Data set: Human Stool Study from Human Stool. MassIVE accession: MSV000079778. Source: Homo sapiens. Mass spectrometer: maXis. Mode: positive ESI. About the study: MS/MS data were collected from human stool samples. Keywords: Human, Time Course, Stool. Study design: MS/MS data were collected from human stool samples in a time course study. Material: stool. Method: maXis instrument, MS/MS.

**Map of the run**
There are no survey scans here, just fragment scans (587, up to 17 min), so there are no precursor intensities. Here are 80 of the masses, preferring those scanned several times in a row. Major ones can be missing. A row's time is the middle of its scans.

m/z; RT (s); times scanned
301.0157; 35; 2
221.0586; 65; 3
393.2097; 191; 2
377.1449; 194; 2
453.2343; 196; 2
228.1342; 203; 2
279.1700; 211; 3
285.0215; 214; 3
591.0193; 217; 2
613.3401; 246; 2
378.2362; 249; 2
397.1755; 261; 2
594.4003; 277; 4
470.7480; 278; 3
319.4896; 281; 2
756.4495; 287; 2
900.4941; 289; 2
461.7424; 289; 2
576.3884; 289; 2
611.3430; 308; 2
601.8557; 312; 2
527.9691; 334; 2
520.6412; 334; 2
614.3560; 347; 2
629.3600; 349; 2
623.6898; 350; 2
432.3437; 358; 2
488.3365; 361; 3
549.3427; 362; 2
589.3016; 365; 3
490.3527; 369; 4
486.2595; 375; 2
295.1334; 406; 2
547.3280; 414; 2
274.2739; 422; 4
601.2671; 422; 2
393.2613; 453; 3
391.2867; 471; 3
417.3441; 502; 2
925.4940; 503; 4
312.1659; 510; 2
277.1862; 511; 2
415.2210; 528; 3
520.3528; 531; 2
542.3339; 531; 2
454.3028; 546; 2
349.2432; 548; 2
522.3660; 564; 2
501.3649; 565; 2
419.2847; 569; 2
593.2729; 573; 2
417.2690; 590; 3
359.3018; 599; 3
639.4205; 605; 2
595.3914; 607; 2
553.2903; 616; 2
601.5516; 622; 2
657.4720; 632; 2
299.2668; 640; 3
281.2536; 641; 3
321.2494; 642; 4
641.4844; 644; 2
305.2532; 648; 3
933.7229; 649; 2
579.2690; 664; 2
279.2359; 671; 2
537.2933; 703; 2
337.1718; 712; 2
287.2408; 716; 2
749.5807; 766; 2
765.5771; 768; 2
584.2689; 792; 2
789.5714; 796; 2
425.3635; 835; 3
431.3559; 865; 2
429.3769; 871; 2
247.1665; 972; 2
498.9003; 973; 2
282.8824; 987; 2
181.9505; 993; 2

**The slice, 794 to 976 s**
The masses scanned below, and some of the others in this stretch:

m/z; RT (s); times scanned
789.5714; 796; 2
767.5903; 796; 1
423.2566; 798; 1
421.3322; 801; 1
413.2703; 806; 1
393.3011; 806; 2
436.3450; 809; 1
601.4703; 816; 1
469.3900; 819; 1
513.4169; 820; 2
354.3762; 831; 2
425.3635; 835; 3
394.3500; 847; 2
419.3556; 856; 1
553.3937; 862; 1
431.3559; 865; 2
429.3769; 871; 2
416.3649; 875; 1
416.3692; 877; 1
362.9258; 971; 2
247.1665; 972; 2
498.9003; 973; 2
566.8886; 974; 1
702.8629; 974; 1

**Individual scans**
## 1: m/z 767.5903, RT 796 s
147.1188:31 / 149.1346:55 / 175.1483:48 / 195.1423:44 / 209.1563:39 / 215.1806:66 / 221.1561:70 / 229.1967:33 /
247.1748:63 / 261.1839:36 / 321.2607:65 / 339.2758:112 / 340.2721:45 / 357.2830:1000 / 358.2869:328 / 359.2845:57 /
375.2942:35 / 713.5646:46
Best ion formula, uncertain: C48H79O7+. A better scan would help confirm this. Confidence 0.80.
Peak assignments:
- 713.5646 C45H77O6+
- 357.2830 C24H37O2+
- 221.1561 C14H21O2+
- 215.1806 C16H23+
- 175.1483 C13H19+
Chance of each structure for C48H78O7 [M+H]+:
- CC(CCC(=O)OC1CCC2(C)C(C1)CC(O)C1C2CCC2(C)C(C(C)CCC(=O)O)CCC12)C1CCC2C3C(O)CC4CC(O)CCC4(C)C3CCC12C (0.08)
- CC(CCC(=O)OC1CCC2(C)C(CCC3C2CC(O)C2(C)C(C(C)CCC(=O)O)CCC32)C1)C1CCC2C3CCC4CC(O)CCC4(C)C3CC(O)C12C (0.06)
- not listed (0.86)

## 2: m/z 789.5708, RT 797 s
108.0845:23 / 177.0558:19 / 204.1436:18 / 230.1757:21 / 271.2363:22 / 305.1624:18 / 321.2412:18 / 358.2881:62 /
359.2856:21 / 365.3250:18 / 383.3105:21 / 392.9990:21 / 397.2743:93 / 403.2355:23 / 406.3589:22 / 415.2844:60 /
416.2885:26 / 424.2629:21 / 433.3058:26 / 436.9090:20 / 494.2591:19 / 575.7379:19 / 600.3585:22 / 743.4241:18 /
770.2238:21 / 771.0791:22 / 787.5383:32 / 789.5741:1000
[M+Na]+ of C48H78O7; a weak lead is CC(CCC(=O)O)C1CCC2C3C(O)CC4CC(OC(=O)CCC(C)C5CCC6C7CCC8CC(O)CCC8(C)C7CC(O)C56C)CCC4(C)C3CCC12C or something close to it. A better scan would help confirm this. Confidence 0.63.
Peak assignments:
- 383.3105 C21H44NaO4+
- 305.1624 C14H25O7+
- 177.0558 C10H9O3+
Chance of each structure for C48H78O7 [M+Na]+:
- CC(CCC(=O)O)C1CCC2C3C(O)CC4CC(OC(=O)CCC(C)C5CCC6C7CCC8CC(O)CCC8(C)C7CC(O)C56C)CCC4(C)C3CCC12C (0.11)
- CC(CCC(=O)OC1CCC2(C)C(CCC3C2CC(O)C2(C)C(C(C)CCC(=O)O)CCC32)C1)C1CCC2C3CCC4CC(O)CCC4(C)C3CC(O)C12C (0.06)
- CC(CCC(=O)OC1CCC2(C)C(C1)CC(O)C1C2CCC2(C)C(C(C)CCC(=O)O)CCC12)C1CCC2C3C(O)CC4CC(O)CCC4(C)C3CCC12C (0.05)
- not listed (0.78)

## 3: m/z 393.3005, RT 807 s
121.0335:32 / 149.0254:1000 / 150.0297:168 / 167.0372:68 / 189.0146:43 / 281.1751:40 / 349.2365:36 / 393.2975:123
Best ion formula, uncertain: C22H42NaO4+. A better scan would help confirm this. Some main peaks are unassigned, so the spectrum may be mixed.

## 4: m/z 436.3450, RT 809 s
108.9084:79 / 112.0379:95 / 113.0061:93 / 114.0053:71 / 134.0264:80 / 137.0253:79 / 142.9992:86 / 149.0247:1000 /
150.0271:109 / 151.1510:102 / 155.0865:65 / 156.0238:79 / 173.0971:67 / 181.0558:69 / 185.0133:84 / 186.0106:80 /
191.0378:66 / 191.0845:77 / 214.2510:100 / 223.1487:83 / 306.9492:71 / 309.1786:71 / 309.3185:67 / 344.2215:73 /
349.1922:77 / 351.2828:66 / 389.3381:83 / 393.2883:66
Best ion formula, uncertain: C26H46NO4+. A better scan would help confirm this. Confidence 0.88.
Peak assignments:
- 309.3185 C21H41O+
- 223.1487 C17H19+
- 214.2510 C14H32N+
- 191.0845 C15H11+
- 173.0971 C12H13O+
- 155.0865 C12H11+
- 149.0247 C8H5O3+
Chance of each structure for C26H42O4 [M+NH4]+:
- Dinonyl phthalate, CCCCCCCCCOC(=O)c1ccccc1C(=O)OCCCCCCCCC (0.12)
- Octyl decyl phthalate, CCCCCCCCCCOC(=O)c1ccccc1C(=O)OCCCCCCCC (0.06)
- 2-octadecoxycarbonylbenzoic acid, CCCCCCCCCCCCCCCCCCOC(=O)c1ccccc1C(=O)O (0.05)
- bis(2-ethylheptyl) benzene-1,2-dicarboxylate, CCCCCC(CC)COC(=O)c1ccccc1C(=O)OCC(CC)CCCCC (0.05)
- 2-O-(8-methylnonyl) 1-O-octyl benzene-1,2-dicarboxylate, CCCCCCCCOC(=O)c1ccccc1C(=O)OCCCCCCCC(C)C (0.03)
- not listed (0.69)

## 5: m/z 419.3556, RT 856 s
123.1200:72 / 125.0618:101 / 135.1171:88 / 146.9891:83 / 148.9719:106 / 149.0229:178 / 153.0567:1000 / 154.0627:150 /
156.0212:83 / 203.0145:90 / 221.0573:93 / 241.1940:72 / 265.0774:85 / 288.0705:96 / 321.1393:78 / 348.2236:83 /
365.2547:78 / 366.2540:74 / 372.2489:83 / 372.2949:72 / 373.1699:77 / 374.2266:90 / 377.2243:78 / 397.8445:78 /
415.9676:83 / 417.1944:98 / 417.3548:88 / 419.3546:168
Best ion formula, uncertain: C27H47O3+. A better scan would help confirm this. Some main peaks are unassigned, so the spectrum may be mixed.

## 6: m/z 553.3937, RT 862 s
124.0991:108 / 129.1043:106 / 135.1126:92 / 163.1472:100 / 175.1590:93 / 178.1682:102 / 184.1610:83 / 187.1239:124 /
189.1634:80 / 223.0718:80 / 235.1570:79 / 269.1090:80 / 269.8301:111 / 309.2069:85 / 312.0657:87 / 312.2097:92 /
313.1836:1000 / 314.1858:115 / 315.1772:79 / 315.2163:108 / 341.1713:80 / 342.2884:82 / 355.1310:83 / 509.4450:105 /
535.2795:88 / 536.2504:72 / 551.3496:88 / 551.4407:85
Best ion formula, uncertain: C35H53O5+. A better scan would help confirm this. Confidence 0.75.
Peak assignments:
- 341.1713 C21H25O4+
- 315.2163 C17H31O5+
- 313.1836 C20H25O3+
- 309.2069 C18H29O4+
- 189.1634 C14H21+
- 163.1472 C12H19+
Chance of each structure for C35H52O5 [M+H]+:
- 8-Hydroxyhyperforin 8,1-hemiacetal, CC(C)=CCCC1(C)C(CC=C(C)C)CC2(CC=C(C)C)C(=O)C3(CC=C(C)C)OC2(O)C1(C(=O)C(C)C)C3=O (0.10)
- not listed (0.90)

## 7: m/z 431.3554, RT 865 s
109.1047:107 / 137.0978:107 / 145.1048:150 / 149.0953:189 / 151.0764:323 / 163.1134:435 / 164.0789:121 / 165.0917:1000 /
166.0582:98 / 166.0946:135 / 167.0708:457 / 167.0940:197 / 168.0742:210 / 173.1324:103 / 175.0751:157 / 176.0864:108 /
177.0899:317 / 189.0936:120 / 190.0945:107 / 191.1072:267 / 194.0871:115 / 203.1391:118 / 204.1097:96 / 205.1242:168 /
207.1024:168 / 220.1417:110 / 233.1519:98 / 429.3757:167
Best ion formula, uncertain: C28H47O3+. A better scan would help confirm this. Confidence 0.63.
Peak assignments:
- 233.1519 C15H21O2+
- 207.1024 C12H15O3+
- 205.1242 C13H17O2+
- 191.1072 C12H15O2+
- 177.0899 C11H13O2+
- 175.0751 C11H11O2+
- 173.1324 C13H17+
- 167.0708 C9H11O3+
- 165.0917 C10H13O2+
- 163.1134 C11H15O+
- 151.0764 C9H11O2+
- 149.0953 C10H13O+
- 137.0978 C9H13O+

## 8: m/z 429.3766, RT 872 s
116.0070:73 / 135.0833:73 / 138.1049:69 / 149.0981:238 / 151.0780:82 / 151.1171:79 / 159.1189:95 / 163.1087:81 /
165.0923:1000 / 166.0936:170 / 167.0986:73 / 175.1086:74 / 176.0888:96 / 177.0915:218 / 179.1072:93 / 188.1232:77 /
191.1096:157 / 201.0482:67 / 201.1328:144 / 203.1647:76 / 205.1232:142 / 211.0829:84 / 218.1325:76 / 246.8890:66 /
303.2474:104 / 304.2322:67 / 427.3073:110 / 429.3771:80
Ion formula C29H49O2+; adduct and structure open. A better scan would help confirm this. Confidence 0.93.
Peak assignments:
- 429.3771 precursor
- 205.1232 C13H17O2+
- 179.1072 C11H15O2+
- 177.0915 C11H13O2+
- 165.0923 C10H13O2+

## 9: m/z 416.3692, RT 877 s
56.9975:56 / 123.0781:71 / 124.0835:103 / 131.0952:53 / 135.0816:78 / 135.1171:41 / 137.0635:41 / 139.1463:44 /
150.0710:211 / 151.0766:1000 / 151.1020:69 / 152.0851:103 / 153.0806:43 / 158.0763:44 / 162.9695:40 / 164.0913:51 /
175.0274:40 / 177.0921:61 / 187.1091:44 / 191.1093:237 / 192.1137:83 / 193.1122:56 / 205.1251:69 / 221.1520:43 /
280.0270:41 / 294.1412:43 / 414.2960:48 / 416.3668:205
Fragments with one fitting formula: 56.9975 C2HO2+. Tentative formulas, best first: C24H50NO4+, score 0.09.

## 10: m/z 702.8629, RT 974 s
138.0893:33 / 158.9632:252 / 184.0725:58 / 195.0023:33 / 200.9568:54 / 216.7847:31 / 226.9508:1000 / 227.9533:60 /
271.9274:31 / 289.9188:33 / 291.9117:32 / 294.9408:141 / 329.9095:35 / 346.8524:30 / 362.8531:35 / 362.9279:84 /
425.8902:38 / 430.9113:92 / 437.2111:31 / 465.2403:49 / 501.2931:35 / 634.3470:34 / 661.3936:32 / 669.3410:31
Reads as salt cluster ion. Confidence 0.64.

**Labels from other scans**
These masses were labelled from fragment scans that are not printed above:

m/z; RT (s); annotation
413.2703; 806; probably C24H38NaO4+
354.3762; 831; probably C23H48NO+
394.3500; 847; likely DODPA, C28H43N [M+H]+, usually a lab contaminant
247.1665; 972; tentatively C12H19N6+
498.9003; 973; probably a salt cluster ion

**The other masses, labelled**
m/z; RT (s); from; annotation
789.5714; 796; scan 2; tentatively CC(CCC(=O)O)C1CCC2C3C(O)CC4CC(OC(=O)CCC(C)C5CCC6C7CCC8CC(O)CCC8(C)C7CC(O)C56C)CCC4(C)C3CCC12C or an isomer, C48H78O7 [M+Na]+
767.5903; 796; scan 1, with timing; probably [M+H]+ of the molecule that gives 789.5714 (C48H78O7)
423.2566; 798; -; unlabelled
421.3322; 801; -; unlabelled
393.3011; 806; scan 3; tentatively C22H42NaO4+ (the spectrum may be mixed)
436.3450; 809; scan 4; tentatively C26H46NO4+
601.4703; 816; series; probably a PEG-type polymer or detergent, one of a series with steps of C2H4O
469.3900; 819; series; probably a PEG-type polymer or detergent, one of a series with steps of C2H4O
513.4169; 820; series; probably a PEG-type polymer or detergent, one of a series with steps of C2H4O
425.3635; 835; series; probably a PEG-type polymer or detergent, one of a series with steps of C2H4O
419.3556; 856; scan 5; tentatively C27H47O3+ (the spectrum may be mixed)
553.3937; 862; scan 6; tentatively C35H53O5+
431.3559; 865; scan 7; tentatively C28H47O3+
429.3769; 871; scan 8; probably C29H49O2+
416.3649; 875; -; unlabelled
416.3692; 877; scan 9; unlabelled
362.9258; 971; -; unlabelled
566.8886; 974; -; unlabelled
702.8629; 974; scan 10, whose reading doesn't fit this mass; unlabelled

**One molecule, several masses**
- At 796 s, 2 masses probably come from one molecule, tentatively CC(CCC(=O)O)C1CCC2C3C(O)CC4CC(OC(=O)CCC(C)C5CCC6C7CCC8CC(O)CCC8(C)C7CC(O)C56C)CCC4(C)C3CCC12C or an isomer (C48H78O7): 789.5714 [M+Na]+ and 767.5903 [M+H]+.